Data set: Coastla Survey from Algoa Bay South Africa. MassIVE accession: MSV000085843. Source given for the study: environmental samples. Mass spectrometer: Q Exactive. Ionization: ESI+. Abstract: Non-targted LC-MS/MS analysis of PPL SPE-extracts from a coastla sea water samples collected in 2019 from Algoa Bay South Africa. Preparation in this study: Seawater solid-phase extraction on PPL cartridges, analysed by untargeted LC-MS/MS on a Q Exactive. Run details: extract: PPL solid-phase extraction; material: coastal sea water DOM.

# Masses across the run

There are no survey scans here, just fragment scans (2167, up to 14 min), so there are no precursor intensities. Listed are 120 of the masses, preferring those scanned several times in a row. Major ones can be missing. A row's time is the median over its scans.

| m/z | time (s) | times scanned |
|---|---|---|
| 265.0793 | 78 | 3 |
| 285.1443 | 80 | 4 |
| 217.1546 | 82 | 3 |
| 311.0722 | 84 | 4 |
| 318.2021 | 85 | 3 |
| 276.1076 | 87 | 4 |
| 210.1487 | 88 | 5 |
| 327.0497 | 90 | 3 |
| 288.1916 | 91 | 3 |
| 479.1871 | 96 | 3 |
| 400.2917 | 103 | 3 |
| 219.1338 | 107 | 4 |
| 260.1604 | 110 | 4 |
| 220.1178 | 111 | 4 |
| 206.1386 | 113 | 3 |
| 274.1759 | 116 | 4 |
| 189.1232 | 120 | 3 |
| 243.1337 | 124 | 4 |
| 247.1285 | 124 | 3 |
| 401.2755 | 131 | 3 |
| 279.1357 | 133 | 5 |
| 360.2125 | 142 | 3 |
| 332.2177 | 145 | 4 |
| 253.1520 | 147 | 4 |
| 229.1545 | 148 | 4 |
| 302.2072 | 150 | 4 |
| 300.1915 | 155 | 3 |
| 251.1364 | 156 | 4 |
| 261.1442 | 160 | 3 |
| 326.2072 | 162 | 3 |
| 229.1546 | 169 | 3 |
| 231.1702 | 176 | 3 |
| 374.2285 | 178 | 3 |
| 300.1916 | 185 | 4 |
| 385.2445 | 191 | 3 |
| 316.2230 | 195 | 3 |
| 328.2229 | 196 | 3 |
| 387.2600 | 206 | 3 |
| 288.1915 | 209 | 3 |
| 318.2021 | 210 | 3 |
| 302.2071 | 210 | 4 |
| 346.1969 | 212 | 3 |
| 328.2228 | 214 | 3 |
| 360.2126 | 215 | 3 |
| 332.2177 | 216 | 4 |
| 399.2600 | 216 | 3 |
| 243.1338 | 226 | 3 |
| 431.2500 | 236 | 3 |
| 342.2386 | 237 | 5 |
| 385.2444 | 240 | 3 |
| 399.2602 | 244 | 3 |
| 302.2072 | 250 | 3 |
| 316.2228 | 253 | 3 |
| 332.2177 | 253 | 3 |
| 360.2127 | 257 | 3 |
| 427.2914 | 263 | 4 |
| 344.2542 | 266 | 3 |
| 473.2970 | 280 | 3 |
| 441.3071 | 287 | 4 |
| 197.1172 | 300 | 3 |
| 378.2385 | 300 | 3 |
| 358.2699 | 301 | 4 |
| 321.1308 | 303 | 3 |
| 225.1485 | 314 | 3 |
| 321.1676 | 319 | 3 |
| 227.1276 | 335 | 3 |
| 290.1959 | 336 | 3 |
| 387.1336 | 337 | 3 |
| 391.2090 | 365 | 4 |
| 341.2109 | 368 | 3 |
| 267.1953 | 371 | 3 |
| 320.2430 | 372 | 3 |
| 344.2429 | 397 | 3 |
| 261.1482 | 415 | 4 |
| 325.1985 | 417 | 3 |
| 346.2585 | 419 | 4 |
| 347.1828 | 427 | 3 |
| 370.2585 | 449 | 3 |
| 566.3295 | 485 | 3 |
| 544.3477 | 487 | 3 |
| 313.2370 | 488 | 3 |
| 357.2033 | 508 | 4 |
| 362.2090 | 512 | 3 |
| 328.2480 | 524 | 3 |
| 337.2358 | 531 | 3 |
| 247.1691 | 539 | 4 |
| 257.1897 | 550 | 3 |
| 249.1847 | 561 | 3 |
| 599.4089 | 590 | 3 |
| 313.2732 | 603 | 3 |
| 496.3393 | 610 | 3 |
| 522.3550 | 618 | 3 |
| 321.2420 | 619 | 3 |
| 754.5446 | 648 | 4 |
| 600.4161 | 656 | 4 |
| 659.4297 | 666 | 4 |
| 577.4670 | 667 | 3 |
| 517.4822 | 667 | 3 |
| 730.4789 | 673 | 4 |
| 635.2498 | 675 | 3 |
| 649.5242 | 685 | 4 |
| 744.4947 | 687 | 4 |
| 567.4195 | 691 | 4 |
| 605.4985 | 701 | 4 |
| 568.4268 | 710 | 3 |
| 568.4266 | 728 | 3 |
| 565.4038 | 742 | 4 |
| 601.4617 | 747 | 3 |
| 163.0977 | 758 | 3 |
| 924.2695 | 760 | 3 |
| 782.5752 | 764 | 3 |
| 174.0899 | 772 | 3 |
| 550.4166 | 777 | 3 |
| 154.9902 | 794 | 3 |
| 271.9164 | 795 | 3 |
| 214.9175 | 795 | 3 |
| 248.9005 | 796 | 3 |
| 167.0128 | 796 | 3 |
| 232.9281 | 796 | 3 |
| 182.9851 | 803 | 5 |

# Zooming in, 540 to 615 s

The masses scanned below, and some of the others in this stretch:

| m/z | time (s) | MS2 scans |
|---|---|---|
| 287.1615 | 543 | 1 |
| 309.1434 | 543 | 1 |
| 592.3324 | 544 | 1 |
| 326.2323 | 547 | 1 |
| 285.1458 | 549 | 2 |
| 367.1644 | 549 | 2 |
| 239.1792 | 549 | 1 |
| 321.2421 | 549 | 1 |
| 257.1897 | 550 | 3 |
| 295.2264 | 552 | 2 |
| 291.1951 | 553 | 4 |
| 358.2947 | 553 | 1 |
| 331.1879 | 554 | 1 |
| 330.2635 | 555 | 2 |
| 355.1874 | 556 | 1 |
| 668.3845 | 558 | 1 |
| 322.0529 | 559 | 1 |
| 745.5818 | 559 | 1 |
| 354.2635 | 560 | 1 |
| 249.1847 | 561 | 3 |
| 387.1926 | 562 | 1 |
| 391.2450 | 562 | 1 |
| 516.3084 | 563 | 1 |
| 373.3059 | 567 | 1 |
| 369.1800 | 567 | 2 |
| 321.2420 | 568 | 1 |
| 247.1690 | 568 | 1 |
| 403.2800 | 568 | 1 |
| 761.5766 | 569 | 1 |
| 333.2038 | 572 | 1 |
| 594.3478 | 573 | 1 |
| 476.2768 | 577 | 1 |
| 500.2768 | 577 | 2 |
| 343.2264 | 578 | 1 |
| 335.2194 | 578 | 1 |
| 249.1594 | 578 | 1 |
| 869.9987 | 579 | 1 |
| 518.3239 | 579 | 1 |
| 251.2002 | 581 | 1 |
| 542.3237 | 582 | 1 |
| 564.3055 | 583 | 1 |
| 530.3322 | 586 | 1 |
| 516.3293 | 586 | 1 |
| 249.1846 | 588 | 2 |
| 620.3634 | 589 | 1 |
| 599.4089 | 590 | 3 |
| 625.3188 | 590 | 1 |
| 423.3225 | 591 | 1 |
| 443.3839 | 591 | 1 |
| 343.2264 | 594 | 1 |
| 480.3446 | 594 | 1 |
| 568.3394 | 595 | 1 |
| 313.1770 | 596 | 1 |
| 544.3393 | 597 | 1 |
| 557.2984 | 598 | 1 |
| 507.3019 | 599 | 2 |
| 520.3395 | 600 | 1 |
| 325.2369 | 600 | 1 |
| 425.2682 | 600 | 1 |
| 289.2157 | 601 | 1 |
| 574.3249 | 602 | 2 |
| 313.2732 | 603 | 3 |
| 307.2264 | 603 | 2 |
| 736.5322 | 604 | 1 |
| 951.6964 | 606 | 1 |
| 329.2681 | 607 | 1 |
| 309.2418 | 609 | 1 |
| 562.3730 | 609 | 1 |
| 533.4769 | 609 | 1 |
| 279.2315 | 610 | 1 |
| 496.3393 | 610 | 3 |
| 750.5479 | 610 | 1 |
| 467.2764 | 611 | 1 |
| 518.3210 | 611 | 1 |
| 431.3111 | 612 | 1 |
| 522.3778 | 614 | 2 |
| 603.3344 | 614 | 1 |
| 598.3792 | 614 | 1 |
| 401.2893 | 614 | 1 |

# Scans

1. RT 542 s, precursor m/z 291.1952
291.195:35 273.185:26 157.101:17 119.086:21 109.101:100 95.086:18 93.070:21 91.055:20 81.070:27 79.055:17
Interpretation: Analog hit: FA 18:4+1O | CCC=CCC1C(=O)C=CC1CCCCCCCC(=O)O | [M+H-H2O]+ | delta +15.9949 | +O. Ion formula C18H27O3+. The formula is firmer than the structure.
Peaks: 79.055 C6H7+; 81.070 C6H9+; 91.055 C7H7+; 93.070 C7H9+; 95.086 C7H11+; 109.101 C8H13+; 119.086 C9H11+; 157.101 C12H13+; 273.185 C18H25O2+ (H2O lost); 291.195 C18H27O3+ (precursor)

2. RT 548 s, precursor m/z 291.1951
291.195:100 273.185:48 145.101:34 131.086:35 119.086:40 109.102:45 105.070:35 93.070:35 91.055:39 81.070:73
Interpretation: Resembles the [M+H-H2O]+ spectrum of FA 18:4+1O (CCC=CCC1C(=O)C=CC1CCCCCCCC(=O)O, m/z 275.2006); the precursor differs by +O. Ion formula C18H27O3+. Most simply an extra oxygen (hydroxylated or oxidized form), position undetermined. Treat the relationship as a lead only.
Peaks: 81.070 C6H9+; 91.055 C7H7+; 93.070 C7H9+; 105.070 C8H9+; 109.102 C8H13+; 119.086 C9H11+; 131.086 C10H11+; 145.101 C11H13+; 273.185 C18H25O2+ (H2O lost); 291.195 C18H27O3+ (precursor)

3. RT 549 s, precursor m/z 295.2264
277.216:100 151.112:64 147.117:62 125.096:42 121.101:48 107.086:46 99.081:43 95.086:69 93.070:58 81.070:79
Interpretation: Composition C18H31O3+; not identified further. (p = 1.00). Class: Fatty Acyls.
Peaks: 81.070 C6H9+; 93.070 C7H9+; 95.086 C7H11+; 99.081 C6H11O+; 107.086 C8H11+; 125.096 C8H13O+; 147.117 C11H15+; 151.112 C10H15O+; 277.216 C18H29O2+ (H2O lost)

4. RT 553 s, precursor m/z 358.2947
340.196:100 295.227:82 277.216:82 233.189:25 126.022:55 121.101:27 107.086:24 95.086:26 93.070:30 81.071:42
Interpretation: Tentative composition C20H40NO4+. (p = 0.84).
Peaks: 81.071 C6H9+; 93.070 C7H9+; 95.086 C7H11+; 107.086 C8H11+; 277.216 C18H29O2+; 295.227 C18H31O3+

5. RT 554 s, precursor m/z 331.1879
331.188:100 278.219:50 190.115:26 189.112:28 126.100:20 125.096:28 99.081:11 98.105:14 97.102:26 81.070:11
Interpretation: Tentative composition C18H28NaO4+. This ion alone may not settle the call. (p = 0.81).
Peaks: 81.070 C6H9+; 97.102 C7H13+; 99.081 C6H11O+; 125.096 C8H13O+; 189.112 C9H17O4+; 331.188 C18H28NaO4+ (precursor)

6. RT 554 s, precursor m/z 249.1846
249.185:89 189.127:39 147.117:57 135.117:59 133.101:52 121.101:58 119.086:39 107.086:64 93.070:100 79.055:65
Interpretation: Composition C16H25O2+; not identified further. (p = 1.00).
Peaks: 79.055 C6H7+; 93.070 C7H9+; 107.086 C8H11+; 119.086 C9H11+; 133.101 C10H13+; 135.117 C10H15+; 147.117 C11H15+; 189.127 C13H17O+ (C3H8O lost); 249.185 C16H25O2+ (precursor)

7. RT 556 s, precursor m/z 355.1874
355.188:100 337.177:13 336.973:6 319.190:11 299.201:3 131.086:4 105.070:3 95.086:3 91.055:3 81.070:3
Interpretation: C20H28NaO4+; most likely C20H28O4 as [M+Na]+. No structure assigned. (p = 0.74).
Peaks: 81.070 C6H9+; 91.055 C7H7+; 95.086 C7H11+; 105.070 C8H9+; 131.086 C10H11+; 319.190 C19H27O4+ (CHNa lost); 337.177 C20H26NaO3+ (H2O lost); 355.188 C20H28NaO4+ (precursor)

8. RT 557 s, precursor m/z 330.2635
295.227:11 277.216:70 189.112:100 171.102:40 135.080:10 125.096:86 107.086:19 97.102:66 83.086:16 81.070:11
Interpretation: Composition C18H36NO4+; not identified further. (p = 1.00). Class: Fatty Acyls.
Peaks: 81.070 C6H9+; 83.086 C6H11+; 97.102 C7H13+; 107.086 C8H11+; 125.096 C8H13O+; 135.080 C9H11O+; 171.102 C9H15O3+; 189.112 C9H17O4+; 277.216 C18H29O2+ (2 H2O + NH3 lost); 295.227 C18H31O3+ (H2O + NH3 lost)

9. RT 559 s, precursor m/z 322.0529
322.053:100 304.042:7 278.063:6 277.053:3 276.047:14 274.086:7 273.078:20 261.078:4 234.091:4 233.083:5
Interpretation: C18H12NO3S+; most likely C18H11NO3S as [M+H]+. No structure assigned. (p = 0.71).
Peaks: 233.083 C16H11NO+•; 234.091 C16H12NO+ (C2O2S lost); 261.078 C17H11NO2+•; 273.078 C18H11NO2+•; 274.086 C18H12NO2+ (OS lost); 276.047 C17H10NOS+ (CH2O2 lost); 278.063 C17H12NOS+ (CO2 lost); 304.042 C18H10NO2S+ (H2O lost); 322.053 C18H12NO3S+ (precursor)

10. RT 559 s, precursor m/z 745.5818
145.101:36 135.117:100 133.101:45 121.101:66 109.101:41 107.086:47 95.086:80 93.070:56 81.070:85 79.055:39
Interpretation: Ranked ion formulas (unconfirmed): C42H81O10+, score 0.87. The first would be C42H80O10 as [M+H]+. Under C42H81O10+: assigned ions: 145.101 C11H13+, 135.117 C10H15+, 133.101 C10H13+, 109.101 C8H13+, 107.086 C8H11+, 95.086 C7H11+, 93.070 C7H9+, 81.070 C6H9+, 79.055 C6H7+.

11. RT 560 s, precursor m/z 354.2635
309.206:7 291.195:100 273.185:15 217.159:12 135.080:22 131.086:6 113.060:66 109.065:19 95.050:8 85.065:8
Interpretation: Composition C20H36NO4+; not identified further. (p = 0.99).
Peaks: 85.065 C5H9O+; 95.050 C6H7O+; 109.065 C7H9O+; 113.060 C6H9O2+; 131.086 C10H11+; 135.080 C9H11O+; 273.185 C18H25O2+; 291.195 C18H27O3+; 309.206 C18H29O4+ (C2H7N lost)

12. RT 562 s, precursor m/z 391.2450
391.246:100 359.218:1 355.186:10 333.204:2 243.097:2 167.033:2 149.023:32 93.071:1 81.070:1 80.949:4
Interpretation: C21H36NaO5+; most likely C21H36O5 as [M+Na]+. No structure assigned. (p = 0.73).
Peaks: 81.070 C6H9+; 93.071 C7H9+; 149.023 C8H5O3+; 167.033 C8H7O4+; 333.204 C18H30NaO4+ (C3H6O lost); 391.246 C21H36NaO5+ (precursor)

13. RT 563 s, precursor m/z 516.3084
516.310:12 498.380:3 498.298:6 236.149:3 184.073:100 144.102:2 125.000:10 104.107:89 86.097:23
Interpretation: Lipid: LPC 18:4 (C26H46NO7P, [M+H]+).
Peaks: 86.097 C5H12N+; 104.107 C5H14NO+; 125.000 C2H6O4P+; 184.073 C5H15NO4P+; 498.298 C26H45NO6P+ (H2O lost); 516.310 C26H47NO7P+ (precursor)

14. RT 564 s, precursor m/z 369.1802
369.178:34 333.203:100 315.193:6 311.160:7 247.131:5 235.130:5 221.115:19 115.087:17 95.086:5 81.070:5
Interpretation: Tentative composition C21H25N2O4+. This ion alone may not settle the call. Some main peaks are unassigned, so the spectrum may be mixed.

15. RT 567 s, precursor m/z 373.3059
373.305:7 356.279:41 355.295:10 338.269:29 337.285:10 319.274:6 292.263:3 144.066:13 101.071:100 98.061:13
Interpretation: C20H41N2O4+; most likely C20H40N2O4 as [M+H]+. No structure assigned. (p = 1.00). Class: Carboxylic acids and derivatives.
Structure candidates for C20H40N2O4 [M+H]+, most likely first: CCCCCCCCCCCCCC(O)CC(=O)NC(CCN)C(=O)O (in silico), p=21%; something else, p=79%
Peaks: 98.061 C5H8NO+; 101.071 C4H9N2O+; 144.066 C6H10NO3+; 319.274 C20H35N2O+ (3 H2O lost); 337.285 C20H37N2O2+ (2 H2O lost); 338.269 C20H36NO3+ (H2O + NH3 lost); 355.295 C20H39N2O3+ (H2O lost); 356.279 C20H38NO4+ (NH3 lost); 373.305 C20H41N2O4+ (precursor)

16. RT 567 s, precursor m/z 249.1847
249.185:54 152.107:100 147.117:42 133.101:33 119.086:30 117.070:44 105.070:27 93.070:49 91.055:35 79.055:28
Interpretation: Composition C16H25O2+; not identified further. (p = 1.00).
Peaks: 79.055 C6H7+; 91.055 C7H7+; 93.070 C7H9+; 105.070 C8H9+; 117.070 C9H9+; 119.086 C9H11+; 133.101 C10H13+; 147.117 C11H15+; 249.185 C16H25O2+ (precursor)

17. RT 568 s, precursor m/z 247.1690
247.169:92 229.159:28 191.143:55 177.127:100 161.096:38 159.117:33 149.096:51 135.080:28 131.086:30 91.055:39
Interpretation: Composition C16H23O2+; not identified further. (p = 1.00).
Peaks: 91.055 C7H7+; 131.086 C10H11+; 135.080 C9H11O+; 149.096 C10H13O+ (C6H10O lost); 159.117 C12H15+ (C4H8O2 lost); 161.096 C11H13O+ (C5H10O lost); 177.127 C12H17O+ (C4H6O lost); 191.143 C13H19O+ (C3H4O lost); 229.159 C16H21O+ (H2O lost); 247.169 C16H23O2+ (precursor)

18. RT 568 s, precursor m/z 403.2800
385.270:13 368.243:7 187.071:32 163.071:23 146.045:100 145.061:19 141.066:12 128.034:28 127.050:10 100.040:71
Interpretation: C20H39N2O6+; most likely C20H38N2O6 as [M+H]+. No structure assigned. (p = 0.98). Class: Carboxylic acids and derivatives.
Peaks: 100.040 C4H6NO2+; 127.050 C5H7N2O2+; 128.034 C5H6NO3+; 141.066 C6H9N2O2+; 145.061 C5H9N2O3+; 146.045 C5H8NO4+; 163.071 C5H11N2O4+; 187.071 C7H11N2O4+; 368.243 C20H34NO5+ (H2O + NH3 lost); 385.270 C20H37N2O5+ (H2O lost)

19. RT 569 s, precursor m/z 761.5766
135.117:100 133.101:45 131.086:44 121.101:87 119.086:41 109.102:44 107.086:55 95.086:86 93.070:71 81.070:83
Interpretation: By mass alone: 135.117 C10H15+, 133.101 C10H13+, 131.086 C10H11+, 119.086 C9H11+, 109.102 C8H13+, 107.086 C8H11+, 95.086 C7H11+, 93.070 C7H9+, 81.070 C6H9+.

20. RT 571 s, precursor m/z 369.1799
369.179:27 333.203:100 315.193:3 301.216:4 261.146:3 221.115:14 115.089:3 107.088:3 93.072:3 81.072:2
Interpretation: C18H31ClNaO4+; most likely C18H31ClO4 as [M+Na]+. No structure assigned. (p = 0.93).
Peaks: 221.115 C11H18NaO3+; 333.203 C18H30NaO4+ (HCl lost); 369.179 C18H31ClNaO4+ (precursor)

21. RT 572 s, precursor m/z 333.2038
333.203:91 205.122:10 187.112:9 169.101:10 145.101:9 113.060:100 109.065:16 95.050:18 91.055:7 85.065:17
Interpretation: Tentative composition C18H30NaO4+. This spectrum alone may not be enough to confirm it. (p = 0.52).
Peaks: 85.065 C5H9O+; 91.055 C7H7+; 95.050 C6H7O+; 109.065 C7H9O+; 113.060 C6H9O2+; 145.101 C11H13+; 169.101 C13H13+; 205.122 C13H17O2+; 333.203 C18H30NaO4+ (precursor)

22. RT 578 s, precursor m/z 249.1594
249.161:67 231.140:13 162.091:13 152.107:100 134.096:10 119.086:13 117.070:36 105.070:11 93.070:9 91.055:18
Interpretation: [M+H]+ of C14H20N2O2; a weak lead is O=C(NC(CO)Cc1ccccc1)C1CCCN1 or something close to it. (p = 0.50).
Structure candidates for C14H20N2O2 [M+H]+, most likely first: O=C(NC(CO)Cc1ccccc1)C1CCCN1, p=23%; something else, p=77%
Peaks: 91.055 C7H7+; 93.070 C7H9+; 105.070 C8H9+; 117.070 C9H9+; 119.086 C9H11+; 134.096 C9H12N+; 152.107 C9H14NO+ (C5H7NO lost); 162.091 C10H12NO+ (C4H9NO lost); 249.161 C14H21N2O2+ (precursor)

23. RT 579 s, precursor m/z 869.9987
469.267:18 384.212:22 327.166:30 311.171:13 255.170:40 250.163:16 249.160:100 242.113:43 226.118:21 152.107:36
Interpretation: By mass alone: 152.107 C9H14NO+.

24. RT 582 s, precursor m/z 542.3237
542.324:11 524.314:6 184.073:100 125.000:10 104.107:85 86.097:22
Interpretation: LPC 20:5, C28H48NO7P, [M+H]+; lysophosphatidylcholine by its class-specific fragments.
Peaks: 86.097 C5H12N+; 104.107 C5H14NO+; 125.000 C2H6O4P+; 184.073 C5H15NO4P+; 524.314 C28H47NO6P+ (H2O lost); 542.324 C28H49NO7P+ (precursor)

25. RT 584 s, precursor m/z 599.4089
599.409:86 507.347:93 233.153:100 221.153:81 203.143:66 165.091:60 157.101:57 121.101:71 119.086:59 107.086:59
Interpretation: Tentative composition C40H55O4+. (p = 0.79).
Peaks: 107.086 C8H11+; 119.086 C9H11+; 157.101 C12H13+; 165.091 C10H13O2+; 203.143 C14H19O+; 221.153 C14H21O2+; 233.153 C15H21O2+; 507.347 C33H47O4+ (C7H8 lost); 599.409 C40H55O4+ (precursor)

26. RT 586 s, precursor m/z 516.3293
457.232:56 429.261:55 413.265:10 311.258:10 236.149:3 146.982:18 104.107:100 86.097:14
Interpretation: Tentative composition C28H47NNaO6+. (p = 0.72).
Peaks: 86.097 C5H12N+; 104.107 C5H14NO+; 311.258 C19H35O3+; 429.261 C24H38NaO5+ (C4H9NO lost)

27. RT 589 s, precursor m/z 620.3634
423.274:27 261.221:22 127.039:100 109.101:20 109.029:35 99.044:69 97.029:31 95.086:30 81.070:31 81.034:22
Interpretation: [M+NH4]+ of C30H50O12; a weak lead is CCC=CCC=CCC=CCCCCCCCC(=O)OCC1OC(CO)(OC2OC(CO)C(O)C(O)C2O)C(O)C1O or something close to it. (p = 0.51).
Structure candidates for C30H50O12 [M+NH4]+, most likely first: CCC=CCC=CCC=CCCCCCCCC(=O)OCC1OC(CO)(OC2OC(CO)C(O)C(O)C2O)C(O)C1O, p=7%; CCC=CCC=CCC=CCCCCCCCC(=O)OCC1OC(OC2(CO)OC(CO)C(O)C2O)C(O)C(O)C1O, p=7%; CCC=CCC=CCC=CCCCCCCCC(=O)OCC1(OC2OC(CO)C(O)C(O)C2O)OC(CO)C(O)C1O, p=7%; something else, p=79%
Peaks: 81.034 C5H5O+; 81.070 C6H9+; 95.086 C7H11+; 97.029 C5H5O2+; 99.044 C5H7O2+; 109.029 C6H5O2+; 109.101 C8H13+; 127.039 C6H7O3+; 261.221 C18H29O+; 423.274 C24H39O6+

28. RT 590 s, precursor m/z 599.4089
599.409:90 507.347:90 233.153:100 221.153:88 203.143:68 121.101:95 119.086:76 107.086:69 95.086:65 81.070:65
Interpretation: Tentative composition C40H55O4+. (p = 0.79).
Peaks: 81.070 C6H9+; 95.086 C7H11+; 107.086 C8H11+; 119.086 C9H11+; 203.143 C14H19O+; 221.153 C14H21O2+; 233.153 C15H21O2+; 507.347 C33H47O4+ (C7H8 lost); 599.409 C40H55O4+ (precursor)

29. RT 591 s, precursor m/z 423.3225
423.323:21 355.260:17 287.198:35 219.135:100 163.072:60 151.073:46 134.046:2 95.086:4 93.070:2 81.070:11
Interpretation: Mass differences fit C5H8 to 355.260. By mass alone: 81.070 C6H9+.

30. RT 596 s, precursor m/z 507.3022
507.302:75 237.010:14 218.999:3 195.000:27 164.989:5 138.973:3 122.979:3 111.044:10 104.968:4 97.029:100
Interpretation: By mass alone: 111.044 C6H7O2+, 97.029 C5H5O2+. Ranked ion formulas (unconfirmed): C22H43N4O9+, score 0.32.

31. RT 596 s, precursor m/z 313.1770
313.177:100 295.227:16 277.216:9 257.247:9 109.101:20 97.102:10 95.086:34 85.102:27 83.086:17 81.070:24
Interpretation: Tentative composition C18H26NaO3+. (p = 0.59).
Peaks: 81.070 C6H9+; 83.086 C6H11+; 85.102 C6H13+; 95.086 C7H11+; 97.102 C7H13+; 109.101 C8H13+; 313.177 C18H26NaO3+ (precursor)

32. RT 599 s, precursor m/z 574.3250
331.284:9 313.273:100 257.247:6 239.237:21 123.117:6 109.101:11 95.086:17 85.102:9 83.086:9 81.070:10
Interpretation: A weak lead: SQMG 16:0, C25H48O11S, [M+NH4]+. (p = 0.59).
Peaks: 81.070 C6H9+; 83.086 C6H11+; 85.102 C6H13+; 95.086 C7H11+; 109.101 C8H13+; 123.117 C9H15+; 239.237 C16H31O+; 257.247 C16H33O2+; 313.273 C19H37O3+; 331.284 C19H39O4+

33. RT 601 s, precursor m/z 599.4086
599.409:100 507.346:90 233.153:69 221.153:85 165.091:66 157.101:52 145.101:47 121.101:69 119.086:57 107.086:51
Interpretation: Tentative composition C40H55O4+. (p = 0.79).
Peaks: 107.086 C8H11+; 119.086 C9H11+; 145.101 C11H13+; 157.101 C12H13+; 165.091 C10H13O2+; 221.153 C14H21O2+; 233.153 C15H21O2+; 507.346 C33H47O4+ (C7H8 lost); 599.409 C40H55O4+ (precursor)

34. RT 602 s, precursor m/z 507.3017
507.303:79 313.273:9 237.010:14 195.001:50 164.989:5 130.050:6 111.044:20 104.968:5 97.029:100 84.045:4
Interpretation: By mass alone: 130.050 C5H8NO3+, 111.044 C6H7O2+, 97.029 C5H5O2+.

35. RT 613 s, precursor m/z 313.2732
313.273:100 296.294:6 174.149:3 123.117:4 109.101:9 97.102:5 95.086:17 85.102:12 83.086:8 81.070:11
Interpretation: A weak lead: MG 16:0, C19H38O4, [M+H-H2O]+. (p = 0.53).
Peaks: 81.070 C6H9+; 83.086 C6H11+; 85.102 C6H13+; 95.086 C7H11+; 97.102 C7H13+; 109.101 C8H13+; 123.117 C9H15+; 313.273 C19H37O3+ (precursor)

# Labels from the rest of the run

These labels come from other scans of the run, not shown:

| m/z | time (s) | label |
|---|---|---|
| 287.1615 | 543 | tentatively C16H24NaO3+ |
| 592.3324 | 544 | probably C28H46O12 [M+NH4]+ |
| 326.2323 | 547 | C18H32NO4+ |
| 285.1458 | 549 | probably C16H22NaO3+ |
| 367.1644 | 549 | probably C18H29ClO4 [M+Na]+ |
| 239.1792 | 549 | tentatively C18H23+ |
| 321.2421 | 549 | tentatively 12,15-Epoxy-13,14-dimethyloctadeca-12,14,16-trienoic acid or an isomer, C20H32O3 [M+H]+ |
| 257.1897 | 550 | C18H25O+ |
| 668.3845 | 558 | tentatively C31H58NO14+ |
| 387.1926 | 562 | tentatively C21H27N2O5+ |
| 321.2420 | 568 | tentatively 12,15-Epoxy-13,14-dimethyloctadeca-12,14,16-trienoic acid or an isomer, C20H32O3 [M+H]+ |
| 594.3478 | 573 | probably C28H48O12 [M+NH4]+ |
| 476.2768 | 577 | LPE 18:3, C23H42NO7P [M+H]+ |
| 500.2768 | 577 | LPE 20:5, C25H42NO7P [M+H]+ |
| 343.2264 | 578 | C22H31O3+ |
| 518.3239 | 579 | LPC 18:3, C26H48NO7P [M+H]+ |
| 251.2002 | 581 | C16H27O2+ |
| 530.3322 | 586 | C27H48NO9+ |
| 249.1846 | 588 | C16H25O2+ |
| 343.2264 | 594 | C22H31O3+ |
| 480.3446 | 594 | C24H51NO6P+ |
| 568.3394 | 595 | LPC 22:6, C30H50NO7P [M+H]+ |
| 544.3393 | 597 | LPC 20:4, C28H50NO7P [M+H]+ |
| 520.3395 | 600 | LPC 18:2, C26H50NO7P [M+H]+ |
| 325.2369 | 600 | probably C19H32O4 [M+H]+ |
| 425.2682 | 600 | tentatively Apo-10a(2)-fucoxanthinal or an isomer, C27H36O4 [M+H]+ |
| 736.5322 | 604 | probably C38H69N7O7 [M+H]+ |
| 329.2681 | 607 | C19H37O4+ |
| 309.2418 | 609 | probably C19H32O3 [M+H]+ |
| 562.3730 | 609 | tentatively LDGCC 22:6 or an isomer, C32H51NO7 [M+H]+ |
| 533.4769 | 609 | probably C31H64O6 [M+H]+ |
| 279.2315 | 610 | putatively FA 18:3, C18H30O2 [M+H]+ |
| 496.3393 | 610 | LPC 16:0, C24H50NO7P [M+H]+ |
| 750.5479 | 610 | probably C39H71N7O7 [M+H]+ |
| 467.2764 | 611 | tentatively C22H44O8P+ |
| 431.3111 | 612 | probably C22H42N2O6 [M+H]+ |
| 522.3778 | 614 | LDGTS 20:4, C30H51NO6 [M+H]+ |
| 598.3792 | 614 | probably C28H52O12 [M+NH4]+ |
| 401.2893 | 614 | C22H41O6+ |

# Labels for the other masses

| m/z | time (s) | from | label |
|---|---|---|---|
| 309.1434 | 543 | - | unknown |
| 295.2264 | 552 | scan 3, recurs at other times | C18H31O3+ (perhaps background, or a peak's tail) |
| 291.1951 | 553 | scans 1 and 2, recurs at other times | C18H27O3+ (perhaps background, or a peak's tail) |
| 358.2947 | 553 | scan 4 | tentatively C20H40NO4+ |
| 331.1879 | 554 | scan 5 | tentatively C18H28NaO4+ |
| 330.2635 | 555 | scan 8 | C18H36NO4+ |
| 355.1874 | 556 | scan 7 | probably C20H28O4 [M+Na]+ |
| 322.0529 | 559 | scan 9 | probably C18H11NO3S [M+H]+ |
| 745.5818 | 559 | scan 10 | unknown |
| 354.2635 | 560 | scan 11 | C20H36NO4+ |
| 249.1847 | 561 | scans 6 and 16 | C16H25O2+ |
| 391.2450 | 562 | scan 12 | probably C21H36O5 [M+Na]+ |
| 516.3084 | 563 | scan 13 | LPC 18:4, C26H46NO7P [M+H]+ |
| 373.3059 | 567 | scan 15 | probably C20H40N2O4 [M+H]+ |
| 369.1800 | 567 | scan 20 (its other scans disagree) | probably C18H31ClO4 [M+Na]+ |
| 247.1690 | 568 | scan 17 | C16H23O2+ |
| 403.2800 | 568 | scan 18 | probably C20H38N2O6 [M+H]+ |
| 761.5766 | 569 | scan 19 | unknown |
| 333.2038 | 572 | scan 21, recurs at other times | tentatively C18H30NaO4+ (perhaps background, or a peak's tail) |
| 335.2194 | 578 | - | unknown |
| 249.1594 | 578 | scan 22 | tentatively O=C(NC(CO)Cc1ccccc1)C1CCCN1 or an isomer, C14H20N2O2 [M+H]+ |
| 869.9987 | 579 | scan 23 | unknown |
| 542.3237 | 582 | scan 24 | LPC 20:5, C28H48NO7P [M+H]+ |
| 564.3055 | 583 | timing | probably [M+Na]+ of the molecule that gives 542.3237 (LPC 20:5) |
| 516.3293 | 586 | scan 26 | tentatively C28H47NNaO6+ |
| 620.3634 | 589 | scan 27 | tentatively CCC=CCC=CCC=CCCCCCCCC(=O)OCC1OC(CO)(OC2OC(CO)C(O)C(O)C2O)C(O)C1O or an isomer, C30H50O12 [M+NH4]+ |
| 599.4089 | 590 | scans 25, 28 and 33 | tentatively C40H55O4+ |
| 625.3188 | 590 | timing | probably [M+Na]+ of the molecule that gives 620.3634 (C30H50O12) |
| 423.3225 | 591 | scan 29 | unknown |
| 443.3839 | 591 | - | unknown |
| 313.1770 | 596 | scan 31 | tentatively C18H26NaO3+ |
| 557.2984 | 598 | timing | probably [M+H]+ of the molecule that gives 574.3249 (tentatively SQMG 16:0) |
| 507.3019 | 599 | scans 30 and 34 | unknown |
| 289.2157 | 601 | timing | probably [M+H-2H2O]+ of the molecule that gives 325.2369 (C19H32O4) |
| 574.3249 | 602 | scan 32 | tentatively SQMG 16:0, C25H48O11S [M+NH4]+ |
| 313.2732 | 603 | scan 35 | tentatively MG 16:0, C19H38O4 [M+H-H2O]+ |
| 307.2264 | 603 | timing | probably [M+H-H2O]+ of the molecule that gives 325.2369 (C19H32O4) |
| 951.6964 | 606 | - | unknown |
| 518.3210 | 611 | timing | probably [M+Na]+ of the molecule that gives 496.3393 (LPC 16:0) |
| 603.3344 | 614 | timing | probably [M+Na]+ of the molecule that gives 598.3792 (C28H52O12) |

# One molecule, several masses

- At 582 s, 2 masses probably come from one molecule, LPC 20:5 (C28H48NO7P): 542.3237 [M+H]+ and 564.3055 [M+Na]+.
- At 589 s, 2 masses probably come from one molecule, tentatively CCC=CCC=CCC=CCCCCCCCC(=O)OCC1OC(CO)(OC2OC(CO)C(O)C(O)C2O)C(O)C1O or an isomer (C30H50O12): 620.3634 [M+NH4]+ and 625.3188 [M+Na]+.
- At 600 s, 3 masses probably come from one molecule, C19H32O4: 325.2369 [M+H]+, 307.2264 [M+H-H2O]+ and 289.2157 [M+H-2H2O]+.
- At 602 s, 2 masses probably come from one molecule, tentatively SQMG 16:0 (C25H48O11S): 574.3249 [M+NH4]+ and 557.2984 [M+H]+.
- At 610 s, 2 masses probably come from one molecule, LPC 16:0 (C24H50NO7P): 496.3393 [M+H]+ and 518.3210 [M+Na]+.
- At 614 s, 2 masses probably come from one molecule, C28H52O12: 598.3792 [M+NH4]+ and 603.3344 [M+Na]+.